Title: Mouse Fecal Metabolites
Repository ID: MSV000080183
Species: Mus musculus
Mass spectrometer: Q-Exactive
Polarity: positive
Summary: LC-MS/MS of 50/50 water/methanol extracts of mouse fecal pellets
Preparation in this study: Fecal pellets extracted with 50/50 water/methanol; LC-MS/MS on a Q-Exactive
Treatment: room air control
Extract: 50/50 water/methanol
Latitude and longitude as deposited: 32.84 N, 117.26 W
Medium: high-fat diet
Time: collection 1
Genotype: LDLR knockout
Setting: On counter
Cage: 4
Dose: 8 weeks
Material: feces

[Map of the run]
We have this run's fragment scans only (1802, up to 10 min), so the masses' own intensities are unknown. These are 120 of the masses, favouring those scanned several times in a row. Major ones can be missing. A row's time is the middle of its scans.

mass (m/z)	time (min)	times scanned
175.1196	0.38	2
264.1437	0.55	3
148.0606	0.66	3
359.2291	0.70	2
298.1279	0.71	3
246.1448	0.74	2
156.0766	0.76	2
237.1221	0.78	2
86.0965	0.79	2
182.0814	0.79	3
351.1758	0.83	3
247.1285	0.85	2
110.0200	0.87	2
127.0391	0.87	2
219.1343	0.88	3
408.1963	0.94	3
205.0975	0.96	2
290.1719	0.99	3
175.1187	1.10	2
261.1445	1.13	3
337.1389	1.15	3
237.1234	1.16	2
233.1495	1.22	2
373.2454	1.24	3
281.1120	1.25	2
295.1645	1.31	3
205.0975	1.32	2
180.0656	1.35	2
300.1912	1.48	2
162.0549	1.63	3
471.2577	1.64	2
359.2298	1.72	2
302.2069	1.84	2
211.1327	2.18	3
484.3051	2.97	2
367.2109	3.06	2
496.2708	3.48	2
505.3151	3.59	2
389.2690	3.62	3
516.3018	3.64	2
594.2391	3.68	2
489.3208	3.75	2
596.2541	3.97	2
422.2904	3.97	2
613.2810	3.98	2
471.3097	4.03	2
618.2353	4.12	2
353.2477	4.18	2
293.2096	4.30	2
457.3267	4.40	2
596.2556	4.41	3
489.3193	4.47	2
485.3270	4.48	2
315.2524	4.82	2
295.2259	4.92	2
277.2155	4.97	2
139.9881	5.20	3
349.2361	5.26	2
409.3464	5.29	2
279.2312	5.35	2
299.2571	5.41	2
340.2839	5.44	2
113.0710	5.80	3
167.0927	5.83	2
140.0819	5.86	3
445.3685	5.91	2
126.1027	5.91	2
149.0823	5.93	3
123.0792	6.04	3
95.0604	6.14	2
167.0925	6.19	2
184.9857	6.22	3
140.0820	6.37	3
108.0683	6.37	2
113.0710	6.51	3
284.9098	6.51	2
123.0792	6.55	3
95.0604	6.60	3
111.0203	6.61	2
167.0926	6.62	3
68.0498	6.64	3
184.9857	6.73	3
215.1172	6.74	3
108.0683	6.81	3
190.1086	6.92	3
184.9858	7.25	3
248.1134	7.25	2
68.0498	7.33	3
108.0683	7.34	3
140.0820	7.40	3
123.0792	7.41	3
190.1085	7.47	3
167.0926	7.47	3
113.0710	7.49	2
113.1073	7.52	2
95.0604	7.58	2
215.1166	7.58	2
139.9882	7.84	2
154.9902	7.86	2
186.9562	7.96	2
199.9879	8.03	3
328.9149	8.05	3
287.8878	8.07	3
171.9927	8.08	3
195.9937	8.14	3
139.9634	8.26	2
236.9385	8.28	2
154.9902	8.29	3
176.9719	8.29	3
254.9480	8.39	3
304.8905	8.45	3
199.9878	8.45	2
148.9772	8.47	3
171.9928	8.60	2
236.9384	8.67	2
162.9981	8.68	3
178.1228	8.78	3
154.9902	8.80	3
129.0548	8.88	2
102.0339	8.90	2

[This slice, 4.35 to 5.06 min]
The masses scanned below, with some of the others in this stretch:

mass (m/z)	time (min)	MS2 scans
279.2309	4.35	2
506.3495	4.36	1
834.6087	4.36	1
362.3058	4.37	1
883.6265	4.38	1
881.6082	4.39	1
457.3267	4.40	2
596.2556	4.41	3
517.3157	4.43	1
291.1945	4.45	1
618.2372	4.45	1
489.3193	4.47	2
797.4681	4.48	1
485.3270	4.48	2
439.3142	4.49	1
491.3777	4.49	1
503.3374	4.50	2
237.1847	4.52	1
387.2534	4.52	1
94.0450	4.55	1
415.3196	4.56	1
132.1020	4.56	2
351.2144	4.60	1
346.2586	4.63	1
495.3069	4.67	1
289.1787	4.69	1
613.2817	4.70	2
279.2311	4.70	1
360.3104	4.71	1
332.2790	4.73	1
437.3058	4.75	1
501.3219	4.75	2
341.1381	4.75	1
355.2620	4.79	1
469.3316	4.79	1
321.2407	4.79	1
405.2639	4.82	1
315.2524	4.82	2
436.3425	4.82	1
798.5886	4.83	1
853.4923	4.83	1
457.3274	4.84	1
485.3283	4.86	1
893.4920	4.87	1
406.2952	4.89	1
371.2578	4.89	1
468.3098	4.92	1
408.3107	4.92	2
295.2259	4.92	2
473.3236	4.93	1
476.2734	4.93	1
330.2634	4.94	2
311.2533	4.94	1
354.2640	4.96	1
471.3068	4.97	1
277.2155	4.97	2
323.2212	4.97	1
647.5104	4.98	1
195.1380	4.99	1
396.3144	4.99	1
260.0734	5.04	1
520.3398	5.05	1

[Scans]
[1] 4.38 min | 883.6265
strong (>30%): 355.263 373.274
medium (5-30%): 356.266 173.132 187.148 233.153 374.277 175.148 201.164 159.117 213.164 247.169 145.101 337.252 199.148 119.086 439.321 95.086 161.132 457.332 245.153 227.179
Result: Small ions: 161.132 C12H17+, 159.117 C12H15+, 145.101 C11H13+, 119.086 C9H11+, 95.086 C7H11+.

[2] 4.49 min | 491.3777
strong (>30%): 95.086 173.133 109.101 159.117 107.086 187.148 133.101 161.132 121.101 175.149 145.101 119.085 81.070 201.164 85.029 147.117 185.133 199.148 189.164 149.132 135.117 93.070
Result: Small ions: 173.133 C13H17+, 159.117 C12H15+, 149.132 C11H17+, 147.117 C11H15+, 145.101 C11H13+, 135.117 C10H15+, 133.101 C10H13+, 121.101 C9H13+, 119.085 C9H11+, 109.101 C8H13+, 107.086 C8H11+, 95.086 C7H11+, 93.070 C7H9+, 85.029 C4H5O2+, 81.070 C6H9+. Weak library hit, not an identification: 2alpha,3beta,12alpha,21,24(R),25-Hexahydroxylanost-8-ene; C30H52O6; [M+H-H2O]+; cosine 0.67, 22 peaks.

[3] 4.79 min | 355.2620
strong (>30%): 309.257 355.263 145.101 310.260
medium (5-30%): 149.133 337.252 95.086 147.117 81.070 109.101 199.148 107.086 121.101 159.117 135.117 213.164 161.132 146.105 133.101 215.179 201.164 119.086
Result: Ion formula C24H35O2+; adduct and structure open. Possibly formed in the source. (p = 1.00).
Peak formulas, by exact mass:
  355.263 = C24H35O2+ precursor
  337.252 = C24H33O+ (H2O lost)
  309.257 = C23H33+ (CH2O2 lost)
  215.179 = C16H23+
  213.164 = C16H21+
  201.164 = C15H21+
  199.148 = C15H19+
  161.132 = C12H17+
  159.117 = C12H15+
  149.133 = C11H17+
  147.117 = C11H15+
  145.101 = C11H13+
  135.117 = C10H15+
  133.101 = C10H13+
  121.101 = C9H13+
  119.086 = C9H11+
  109.101 = C8H13+
  107.086 = C8H11+
  95.086 = C7H11+
  81.070 = C6H9+

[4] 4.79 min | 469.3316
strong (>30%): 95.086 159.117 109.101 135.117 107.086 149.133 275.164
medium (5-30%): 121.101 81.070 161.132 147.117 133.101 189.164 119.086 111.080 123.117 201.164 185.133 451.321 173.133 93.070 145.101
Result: Ion formula C30H45O4+; adduct and structure open. (p = 1.00).
Peak formulas, by exact mass:
  451.321 = C30H43O3+ (H2O lost)
  275.164 = C17H23O3+
  201.164 = C15H21+
  189.164 = C14H21+
  185.133 = C14H17+
  173.133 = C13H17+
  161.132 = C12H17+
  159.117 = C12H15+
  149.133 = C11H17+
  147.117 = C11H15+
  145.101 = C11H13+
  135.117 = C10H15+
  133.101 = C10H13+
  123.117 = C9H15+
  121.101 = C9H13+
  119.086 = C9H11+
  111.080 = C7H11O+
  109.101 = C8H13+
  107.086 = C8H11+
  95.086 = C7H11+
  93.070 = C7H9+
  81.070 = C6H9+

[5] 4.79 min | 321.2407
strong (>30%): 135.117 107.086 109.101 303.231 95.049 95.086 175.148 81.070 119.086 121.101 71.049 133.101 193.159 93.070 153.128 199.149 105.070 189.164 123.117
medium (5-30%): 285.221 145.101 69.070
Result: Ion C20H33O3+, likely [M+H]+ of C20H32O3; structure open. (p = 0.77).
Peak formulas, by exact mass:
  303.231 = C20H31O2+ (H2O lost)
  285.221 = C20H29O+ (2 H2O lost)
  193.159 = C13H21O+
  189.164 = C14H21+
  175.148 = C13H19+
  153.128 = C10H17O+
  145.101 = C11H13+
  135.117 = C10H15+
  133.101 = C10H13+
  123.117 = C9H15+
  121.101 = C9H13+
  119.086 = C9H11+
  109.101 = C8H13+
  107.086 = C8H11+
  105.070 = C8H9+
  95.086 = C7H11+
  95.049 = C6H7O+
  93.070 = C7H9+
  81.070 = C6H9+
  71.049 = C4H7O+
  69.070 = C5H9+

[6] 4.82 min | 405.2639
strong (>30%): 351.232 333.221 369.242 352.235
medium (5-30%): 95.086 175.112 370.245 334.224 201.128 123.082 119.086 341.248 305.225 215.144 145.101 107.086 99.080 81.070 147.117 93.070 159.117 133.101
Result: Ion C24H37O5+, likely [M+H]+ of C24H36O5; structure open. (p = 0.93).
Structure candidates for C24H36O5 [M+H]+, most likely first:
  6,7-diketolithocholic acid, CC(CCC(=O)O)C1CCC2C3C(=O)C(=O)C4CC(O)CCC4(C)C3CCC12C (7%)
  2beta,3beta-Dihydroxy-6-oxo-5alpha-chol-7-en-24-oic acid, CC(CCC(=O)O)C1CCC2C3=CC(=O)C4CC(O)C(O)CC4(C)C3CCC21C (4%)
  other (89%)
Peak formulas, by exact mass:
  369.242 = C24H33O3+ (2 H2O lost)
  351.232 = C24H31O2+ (3 H2O lost)
  341.248 = C23H33O2+ (CH2O2 + H2O lost)
  333.221 = C24H29O+
  305.225 = C23H29+
  215.144 = C15H19O+
  201.128 = C14H17O+
  175.112 = C12H15O+
  159.117 = C12H15+
  147.117 = C11H15+
  145.101 = C11H13+
  133.101 = C10H13+
  119.086 = C9H11+
  107.086 = C8H11+
  99.080 = C6H11O+
  95.086 = C7H11+
  93.070 = C7H9+
  81.070 = C6H9+

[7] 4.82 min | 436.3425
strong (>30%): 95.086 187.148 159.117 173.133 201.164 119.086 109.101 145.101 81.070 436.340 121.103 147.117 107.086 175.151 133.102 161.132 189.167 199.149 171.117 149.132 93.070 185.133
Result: Ion formula C26H46NO4+; adduct and structure open. (p = 1.00).
Peak formulas, by exact mass:
  436.340 = C26H46NO4+ precursor
  201.164 = C15H21+
  199.149 = C15H19+
  187.148 = C14H19+
  185.133 = C14H17+
  173.133 = C13H17+
  171.117 = C13H15+
  161.132 = C12H17+
  159.117 = C12H15+
  149.132 = C11H17+
  147.117 = C11H15+
  145.101 = C11H13+
  133.102 = C10H13+
  119.086 = C9H11+
  109.101 = C8H13+
  107.086 = C8H11+
  95.086 = C7H11+
  93.070 = C7H9+
  81.070 = C6H9+

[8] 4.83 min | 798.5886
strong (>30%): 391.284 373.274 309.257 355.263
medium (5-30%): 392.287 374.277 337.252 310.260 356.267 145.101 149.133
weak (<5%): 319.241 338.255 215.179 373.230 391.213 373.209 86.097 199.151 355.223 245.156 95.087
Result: Ion formula C48H80NO8+; adduct and structure open. This ion alone may not settle the call. (p = 0.92).
Peak formulas, by exact mass:
  391.284 = C24H39O4+
  373.274 = C24H37O3+
  355.263 = C24H35O2+
  337.252 = C24H33O+
  319.241 = C24H31+
  309.257 = C23H33+
  149.133 = C11H17+
  145.101 = C11H13+

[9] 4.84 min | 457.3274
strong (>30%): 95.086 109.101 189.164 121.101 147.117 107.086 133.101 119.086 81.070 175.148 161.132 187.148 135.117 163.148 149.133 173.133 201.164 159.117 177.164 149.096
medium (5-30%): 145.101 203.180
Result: Ion formula C29H45O4+; adduct and structure open. (p = 1.00).
Peak formulas, by exact mass:
  203.180 = C15H23+
  201.164 = C15H21+
  189.164 = C14H21+
  187.148 = C14H19+
  177.164 = C13H21+
  175.148 = C13H19+
  173.133 = C13H17+
  163.148 = C12H19+
  161.132 = C12H17+
  159.117 = C12H15+
  149.133 = C11H17+
  149.096 = C10H13O+
  147.117 = C11H15+
  145.101 = C11H13+
  135.117 = C10H15+
  133.101 = C10H13+
  121.101 = C9H13+
  119.086 = C9H11+
  109.101 = C8H13+
  107.086 = C8H11+
  95.086 = C7H11+
  81.070 = C6H9+

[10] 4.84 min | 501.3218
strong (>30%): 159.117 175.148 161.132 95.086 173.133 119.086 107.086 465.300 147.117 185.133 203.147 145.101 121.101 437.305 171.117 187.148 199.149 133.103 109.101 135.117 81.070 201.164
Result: Ion formula C30H45O6+; adduct and structure open. (p = 1.00).
Peak formulas, by exact mass:
  465.300 = C30H41O4+ (2 H2O lost)
  437.305 = C29H41O3+ (CH2O2 + H2O lost)
  201.164 = C15H21+
  199.149 = C15H19+
  187.148 = C14H19+
  185.133 = C14H17+
  175.148 = C13H19+
  173.133 = C13H17+
  171.117 = C13H15+
  161.132 = C12H17+
  159.117 = C12H15+
  147.117 = C11H15+
  145.101 = C11H13+
  135.117 = C10H15+
  121.101 = C9H13+
  119.086 = C9H11+
  109.101 = C8H13+
  107.086 = C8H11+
  95.086 = C7H11+
  81.070 = C6H9+

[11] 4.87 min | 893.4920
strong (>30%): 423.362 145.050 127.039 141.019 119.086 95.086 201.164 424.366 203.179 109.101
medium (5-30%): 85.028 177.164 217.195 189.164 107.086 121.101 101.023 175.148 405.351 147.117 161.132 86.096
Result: Small ions: 147.117 C11H15+, 121.101 C9H13+, 119.086 C9H11+, 109.101 C8H13+, 107.086 C8H11+, 101.023 C4H5O3+, 95.086 C7H11+, 86.096 C5H12N+, 85.028 C4H5O2+.

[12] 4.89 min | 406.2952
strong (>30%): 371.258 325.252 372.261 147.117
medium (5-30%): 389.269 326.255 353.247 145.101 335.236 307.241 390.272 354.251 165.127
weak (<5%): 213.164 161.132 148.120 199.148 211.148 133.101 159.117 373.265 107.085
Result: Ion C24H40NO4+, likely [M+NH4]+ of C24H36O4; structure open. (p = 0.98).
Structure candidates for C24H36O4 [M+NH4]+, most likely first:
  3,12-Diketocholanic acid, CC(CCC(=O)O)C1CCC2C3CCC4CC(=O)CCC4(C)C3CC(=O)C12C (45%)
  3,7-Diketocholanic acid, CC(CCC(=O)O)C1CCC2C3C(=O)CC4CC(=O)CCC4(C)C3CCC12C (7%)
  other (48%)
Peak formulas, by exact mass:
  389.269 = C24H37O4+ (NH3 lost)
  371.258 = C24H35O3+ (H2O + NH3 lost)
  353.247 = C24H33O2+ (2 H2O + NH3 lost)
  335.236 = C24H31O+
  325.252 = C23H33O+
  307.241 = C23H31+
  213.164 = C16H21+
  199.148 = C15H19+
  165.127 = C11H17O+
  161.132 = C12H17+
  147.117 = C11H15+
  145.101 = C11H13+

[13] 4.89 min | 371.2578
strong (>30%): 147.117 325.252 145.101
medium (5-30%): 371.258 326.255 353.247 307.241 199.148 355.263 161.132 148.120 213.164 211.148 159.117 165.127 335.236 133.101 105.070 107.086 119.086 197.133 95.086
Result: Appears at about the same time as scan 12, and together they fit one molecule, C24H36O4, as [M+NH4]+ there and [M+H-H2O]+ here. The ion is then C24H35O3+.
Peak formulas, by exact mass:
  371.258 = C24H35O3+ precursor
  353.247 = C24H33O2+ (H2O lost)
  335.236 = C24H31O+ (2 H2O lost)
  325.252 = C23H33O+ (CH2O2 lost)
  307.241 = C23H31+ (CH2O2 + H2O lost)
  213.164 = C16H21+
  211.148 = C16H19+
  199.148 = C15H19+
  197.133 = C15H17+
  165.127 = C11H17O+
  161.132 = C12H17+
  159.117 = C12H15+
  147.117 = C11H15+
  145.101 = C11H13+
  133.101 = C10H13+
  119.086 = C9H11+
  107.086 = C8H11+
  105.070 = C8H9+
  95.086 = C7H11+

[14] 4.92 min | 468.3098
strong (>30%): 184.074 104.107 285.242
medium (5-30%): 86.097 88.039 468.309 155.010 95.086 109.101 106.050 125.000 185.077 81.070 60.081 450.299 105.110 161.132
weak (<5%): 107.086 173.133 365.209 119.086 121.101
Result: LPC 14:0, C22H46NO7P, [M+H]+; lysophosphatidylcholine by its class-specific fragments. The spectrum gives chain length, not branching or attachment site.
Peak formulas, by exact mass:
  468.309 = C22H47NO7P+ precursor
  450.299 = C22H45NO6P+ (H2O lost)
  365.209 = C17H34O6P+
  285.242 = C17H33O3+
  184.074 = C5H15NO4P+
  173.133 = C13H17+
  161.132 = C12H17+
  155.010 = C3H8O5P+
  125.000 = C2H6O4P+
  121.101 = C9H13+
  119.086 = C9H11+
  109.101 = C8H13+
  107.086 = C8H11+
  106.050 = C3H8NO3+
  104.107 = C5H14NO+
  95.086 = C7H11+
  88.039 = C3H6NO2+
  86.097 = C5H12N+
  81.070 = C6H9+
  60.081 = C3H10N+

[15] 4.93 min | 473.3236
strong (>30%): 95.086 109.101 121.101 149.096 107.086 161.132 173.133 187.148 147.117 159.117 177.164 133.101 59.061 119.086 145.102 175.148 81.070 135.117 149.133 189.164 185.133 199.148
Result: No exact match. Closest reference: Asiatic Acid, CC1CCC2(C(=O)O)CCC3(C)C(=CCC4C5(C)CC(O)C(O)C(C)(CO)C5CCC43C)C2C1C ([M+H-H2O]+ 471.3469), shifted by +1.9793 (+O -CH2). (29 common, 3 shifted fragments) Ion formula C29H45O5+. The formula is firmer than the structure.
Peak formulas, by exact mass:
  199.148 = C15H19+
  189.164 = C14H21+
  187.148 = C14H19+
  177.164 = C13H21+
  175.148 = C13H19+
  173.133 = C13H17+
  161.132 = C12H17+
  159.117 = C12H15+
  149.133 = C11H17+
  149.096 = C10H13O+
  147.117 = C11H15+
  145.102 = C11H13+
  135.117 = C10H15+
  133.101 = C10H13+
  121.101 = C9H13+
  119.086 = C9H11+
  109.101 = C8H13+
  107.086 = C8H11+
  95.086 = C7H11+
  81.070 = C6H9+

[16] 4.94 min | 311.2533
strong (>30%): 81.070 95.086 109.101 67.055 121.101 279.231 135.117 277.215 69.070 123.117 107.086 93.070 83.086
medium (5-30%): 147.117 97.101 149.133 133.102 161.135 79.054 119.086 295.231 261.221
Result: Small ions: 149.133 C11H17+, 135.117 C10H15+, 123.117 C9H15+, 121.101 C9H13+, 109.101 C8H13+, 107.086 C8H11+, 97.101 C7H13+, 95.086 C7H11+, 93.070 C7H9+, 83.086 C6H11+, 81.070 C6H9+, 79.054 C6H7+, 69.070 C5H9+, 67.055 C5H7+.

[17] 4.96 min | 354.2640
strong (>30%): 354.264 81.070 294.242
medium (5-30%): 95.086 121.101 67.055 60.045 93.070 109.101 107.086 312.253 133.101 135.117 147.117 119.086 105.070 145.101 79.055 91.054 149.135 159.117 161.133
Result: Ion formula C20H36NO4+; adduct and structure open. (p = 1.00).
Peak formulas, by exact mass:
  354.264 = C20H36NO4+ precursor
  312.253 = C18H34NO3+ (C2H2O lost)
  294.242 = C18H32NO2+ (C2H4O2 lost)
  161.133 = C12H17+
  159.117 = C12H15+
  147.117 = C11H15+
  145.101 = C11H13+
  135.117 = C10H15+
  133.101 = C10H13+
  121.101 = C9H13+
  119.086 = C9H11+
  109.101 = C8H13+
  107.086 = C8H11+
  105.070 = C8H9+
  95.086 = C7H11+
  93.070 = C7H9+
  91.054 = C7H7+
  81.070 = C6H9+
  79.055 = C6H7+
  67.055 = C5H7+
  60.045 = C2H6NO+

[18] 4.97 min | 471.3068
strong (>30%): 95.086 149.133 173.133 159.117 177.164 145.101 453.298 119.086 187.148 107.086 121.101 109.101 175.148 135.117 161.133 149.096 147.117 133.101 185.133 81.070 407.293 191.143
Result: Ion formula C29H43O5+; adduct and structure open. (p = 0.94).
Peak formulas, by exact mass:
  453.298 = C29H41O4+ (H2O lost)
  407.293 = C28H39O2+ (CH2O2 + H2O lost)
  191.143 = C13H19O+
  187.148 = C14H19+
  185.133 = C14H17+
  177.164 = C13H21+
  175.148 = C13H19+
  173.133 = C13H17+
  161.133 = C12H17+
  159.117 = C12H15+
  149.133 = C11H17+
  149.096 = C10H13O+
  147.117 = C11H15+
  145.101 = C11H13+
  135.117 = C10H15+
  133.101 = C10H13+
  121.101 = C9H13+
  119.086 = C9H11+
  109.101 = C8H13+
  107.086 = C8H11+
  95.086 = C7H11+
  81.070 = C6H9+

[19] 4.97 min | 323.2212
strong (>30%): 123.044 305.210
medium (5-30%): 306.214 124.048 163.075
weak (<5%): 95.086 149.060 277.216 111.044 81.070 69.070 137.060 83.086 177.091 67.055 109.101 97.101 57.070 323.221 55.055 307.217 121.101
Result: Ion formula C19H31O4+; adduct and structure open. (p = 1.00).
Peak formulas, by exact mass:
  323.221 = C19H31O4+ precursor
  305.210 = C19H29O3+ (H2O lost)
  163.075 = C10H11O2+
  149.060 = C9H9O2+
  123.044 = C7H7O2+
  95.086 = C7H11+

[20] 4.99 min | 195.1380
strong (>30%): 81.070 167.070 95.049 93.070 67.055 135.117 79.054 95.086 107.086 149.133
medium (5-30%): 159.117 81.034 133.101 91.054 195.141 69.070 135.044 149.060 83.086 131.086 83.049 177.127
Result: Ion formula C12H19O2+; adduct and structure open. (p = 1.00).
Peak formulas, by exact mass:
  177.127 = C12H17O+ (H2O lost)
  159.117 = C12H15+ (2 H2O lost)
  149.133 = C11H17+ (CH2O2 lost)
  135.117 = C10H15+ (C2H4O2 lost)
  133.101 = C10H13+ (C2H6O2 lost)
  131.086 = C10H11+
  107.086 = C8H11+ (C4H8O2 lost)
  95.086 = C7H11+
  95.049 = C6H7O+
  93.070 = C7H9+
  91.054 = C7H7+
  83.086 = C6H11+
  83.049 = C5H7O+
  81.070 = C6H9+
  81.034 = C5H5O+
  79.054 = C6H7+
  69.070 = C5H9+
  67.055 = C5H7+

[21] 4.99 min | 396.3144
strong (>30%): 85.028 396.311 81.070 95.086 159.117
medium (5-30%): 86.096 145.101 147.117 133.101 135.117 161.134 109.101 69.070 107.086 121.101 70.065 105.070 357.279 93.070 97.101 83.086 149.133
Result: Ion formula C23H42NO4+; adduct and structure open. (p = 1.00). Class: Fatty Acyls.
Peak formulas, by exact mass:
  396.311 = C23H42NO4+ precursor
  159.117 = C12H15+
  149.133 = C11H17+
  147.117 = C11H15+
  145.101 = C11H13+
  135.117 = C10H15+
  133.101 = C10H13+
  121.101 = C9H13+
  109.101 = C8H13+
  107.086 = C8H11+
  105.070 = C8H9+
  97.101 = C7H13+
  95.086 = C7H11+
  93.070 = C7H9+
  86.096 = C5H12N+
  85.028 = C4H5O2+
  83.086 = C6H11+
  81.070 = C6H9+
  70.065 = C4H8N+
  69.070 = C5H9+

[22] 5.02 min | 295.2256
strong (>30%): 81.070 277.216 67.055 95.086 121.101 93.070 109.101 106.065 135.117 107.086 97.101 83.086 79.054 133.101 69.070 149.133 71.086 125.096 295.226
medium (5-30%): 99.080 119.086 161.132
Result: Ion formula C18H31O3+; adduct and structure open. (p = 1.00).
Peak formulas, by exact mass:
  295.226 = C18H31O3+ precursor
  277.216 = C18H29O2+ (H2O lost)
  161.132 = C12H17+
  149.133 = C11H17+
  135.117 = C10H15+
  133.101 = C10H13+
  125.096 = C8H13O+
  121.101 = C9H13+
  119.086 = C9H11+
  109.101 = C8H13+
  107.086 = C8H11+
  99.080 = C6H11O+
  97.101 = C7H13+
  95.086 = C7H11+
  93.070 = C7H9+
  83.086 = C6H11+
  81.070 = C6H9+
  79.054 = C6H7+
  71.086 = C5H11+
  69.070 = C5H9+
  67.055 = C5H7+

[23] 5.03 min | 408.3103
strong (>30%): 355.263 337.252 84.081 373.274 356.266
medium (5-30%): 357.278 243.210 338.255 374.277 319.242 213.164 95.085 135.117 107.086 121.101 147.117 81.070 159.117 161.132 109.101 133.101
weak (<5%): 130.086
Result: Ion formula C24H42NO4+; adduct and structure open. (p = 1.00).
Peak formulas, by exact mass:
  373.274 = C24H37O3+ (H2O + NH3 lost)
  355.263 = C24H35O2+ (2 H2O + NH3 lost)
  337.252 = C24H33O+
  319.242 = C24H31+
  243.210 = C18H27+
  213.164 = C16H21+
  161.132 = C12H17+
  159.117 = C12H15+
  147.117 = C11H15+
  135.117 = C10H15+
  133.101 = C10H13+
  121.101 = C9H13+
  109.101 = C8H13+
  107.086 = C8H11+
  95.085 = C7H11+
  81.070 = C6H9+

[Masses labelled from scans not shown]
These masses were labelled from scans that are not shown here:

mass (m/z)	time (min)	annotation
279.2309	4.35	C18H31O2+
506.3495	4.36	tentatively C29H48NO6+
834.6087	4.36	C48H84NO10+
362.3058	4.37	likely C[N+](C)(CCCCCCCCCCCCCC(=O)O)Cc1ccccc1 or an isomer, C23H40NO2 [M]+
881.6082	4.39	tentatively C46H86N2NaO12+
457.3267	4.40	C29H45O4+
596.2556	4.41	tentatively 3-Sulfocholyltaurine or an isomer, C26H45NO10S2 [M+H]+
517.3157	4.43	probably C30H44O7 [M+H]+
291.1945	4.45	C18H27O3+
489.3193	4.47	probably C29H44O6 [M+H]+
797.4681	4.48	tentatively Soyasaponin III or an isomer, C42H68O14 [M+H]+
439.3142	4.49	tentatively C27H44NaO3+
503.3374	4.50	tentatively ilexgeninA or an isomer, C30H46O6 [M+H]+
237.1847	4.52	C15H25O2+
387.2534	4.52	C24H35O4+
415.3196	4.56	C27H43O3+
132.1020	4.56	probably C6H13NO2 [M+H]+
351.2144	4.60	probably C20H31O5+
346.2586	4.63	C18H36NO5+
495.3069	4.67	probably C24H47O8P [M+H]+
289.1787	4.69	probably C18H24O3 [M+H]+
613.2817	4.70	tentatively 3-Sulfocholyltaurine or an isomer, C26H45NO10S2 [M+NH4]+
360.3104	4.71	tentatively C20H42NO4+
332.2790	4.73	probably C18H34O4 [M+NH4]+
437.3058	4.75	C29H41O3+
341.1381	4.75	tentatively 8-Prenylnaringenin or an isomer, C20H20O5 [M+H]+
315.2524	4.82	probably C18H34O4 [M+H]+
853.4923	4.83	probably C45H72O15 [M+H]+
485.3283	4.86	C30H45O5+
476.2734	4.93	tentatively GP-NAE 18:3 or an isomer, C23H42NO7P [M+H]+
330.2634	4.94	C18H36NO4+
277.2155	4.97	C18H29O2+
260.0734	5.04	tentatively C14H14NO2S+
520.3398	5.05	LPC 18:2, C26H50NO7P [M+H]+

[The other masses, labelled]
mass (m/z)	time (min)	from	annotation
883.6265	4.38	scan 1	unknown
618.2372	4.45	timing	probably [M+Na]+ of the molecule that gives 596.2556 (tentatively 3-Sulfocholyltaurine or an isomer)
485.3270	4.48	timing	probably [M+H-H2O]+ of the molecule that gives 503.3374 (tentatively ilexgeninA or an isomer)
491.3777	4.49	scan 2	unknown
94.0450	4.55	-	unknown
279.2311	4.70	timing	probably [M+H-2H2O]+ of the molecule that gives 332.2790 (C18H34O4)
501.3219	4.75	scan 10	C30H45O6+
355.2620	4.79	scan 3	C24H35O2+
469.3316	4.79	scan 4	C30H45O4+
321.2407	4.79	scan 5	probably C20H32O3 [M+H]+
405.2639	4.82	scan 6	probably C24H36O5 [M+H]+
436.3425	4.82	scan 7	C26H46NO4+
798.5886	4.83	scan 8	probably C48H80NO8+
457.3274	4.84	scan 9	C29H45O4+
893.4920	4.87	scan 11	unknown
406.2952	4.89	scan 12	probably C24H36O4 [M+NH4]+
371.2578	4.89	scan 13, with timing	probably [M+H-H2O]+ of the molecule that gives 406.2952 (C24H36O4)
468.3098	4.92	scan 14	LPC 14:0, C22H46NO7P [M+H]+
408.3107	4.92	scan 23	C24H42NO4+
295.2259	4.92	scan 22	C18H31O3+
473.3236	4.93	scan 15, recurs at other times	C29H45O5+ (perhaps background, or a peak's tail)
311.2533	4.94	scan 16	unknown
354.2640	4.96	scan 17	C20H36NO4+
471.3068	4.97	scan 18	C29H43O5+
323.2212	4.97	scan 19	C19H31O4+
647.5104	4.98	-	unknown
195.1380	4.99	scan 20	C12H19O2+
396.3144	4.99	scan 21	C23H42NO4+

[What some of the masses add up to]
- At 4.41 min, 2 masses probably come from one molecule, tentatively 3-Sulfocholyltaurine or an isomer (C26H45NO10S2): 596.2556 [M+H]+ and 618.2372 [M+Na]+.
- At 4.50 min, 2 masses probably come from one molecule, tentatively ilexgeninA or an isomer (C30H46O6): 503.3374 [M+H]+ and 485.3270 [M+H-H2O]+.
- At 4.73 min, 2 masses probably come from one molecule, C18H34O4: 332.2790 [M+NH4]+ and 279.2311 [M+H-2H2O]+.
- At 4.89 min, 2 masses probably come from one molecule, C24H36O4: 406.2952 [M+NH4]+ and 371.2578 [M+H-H2O]+.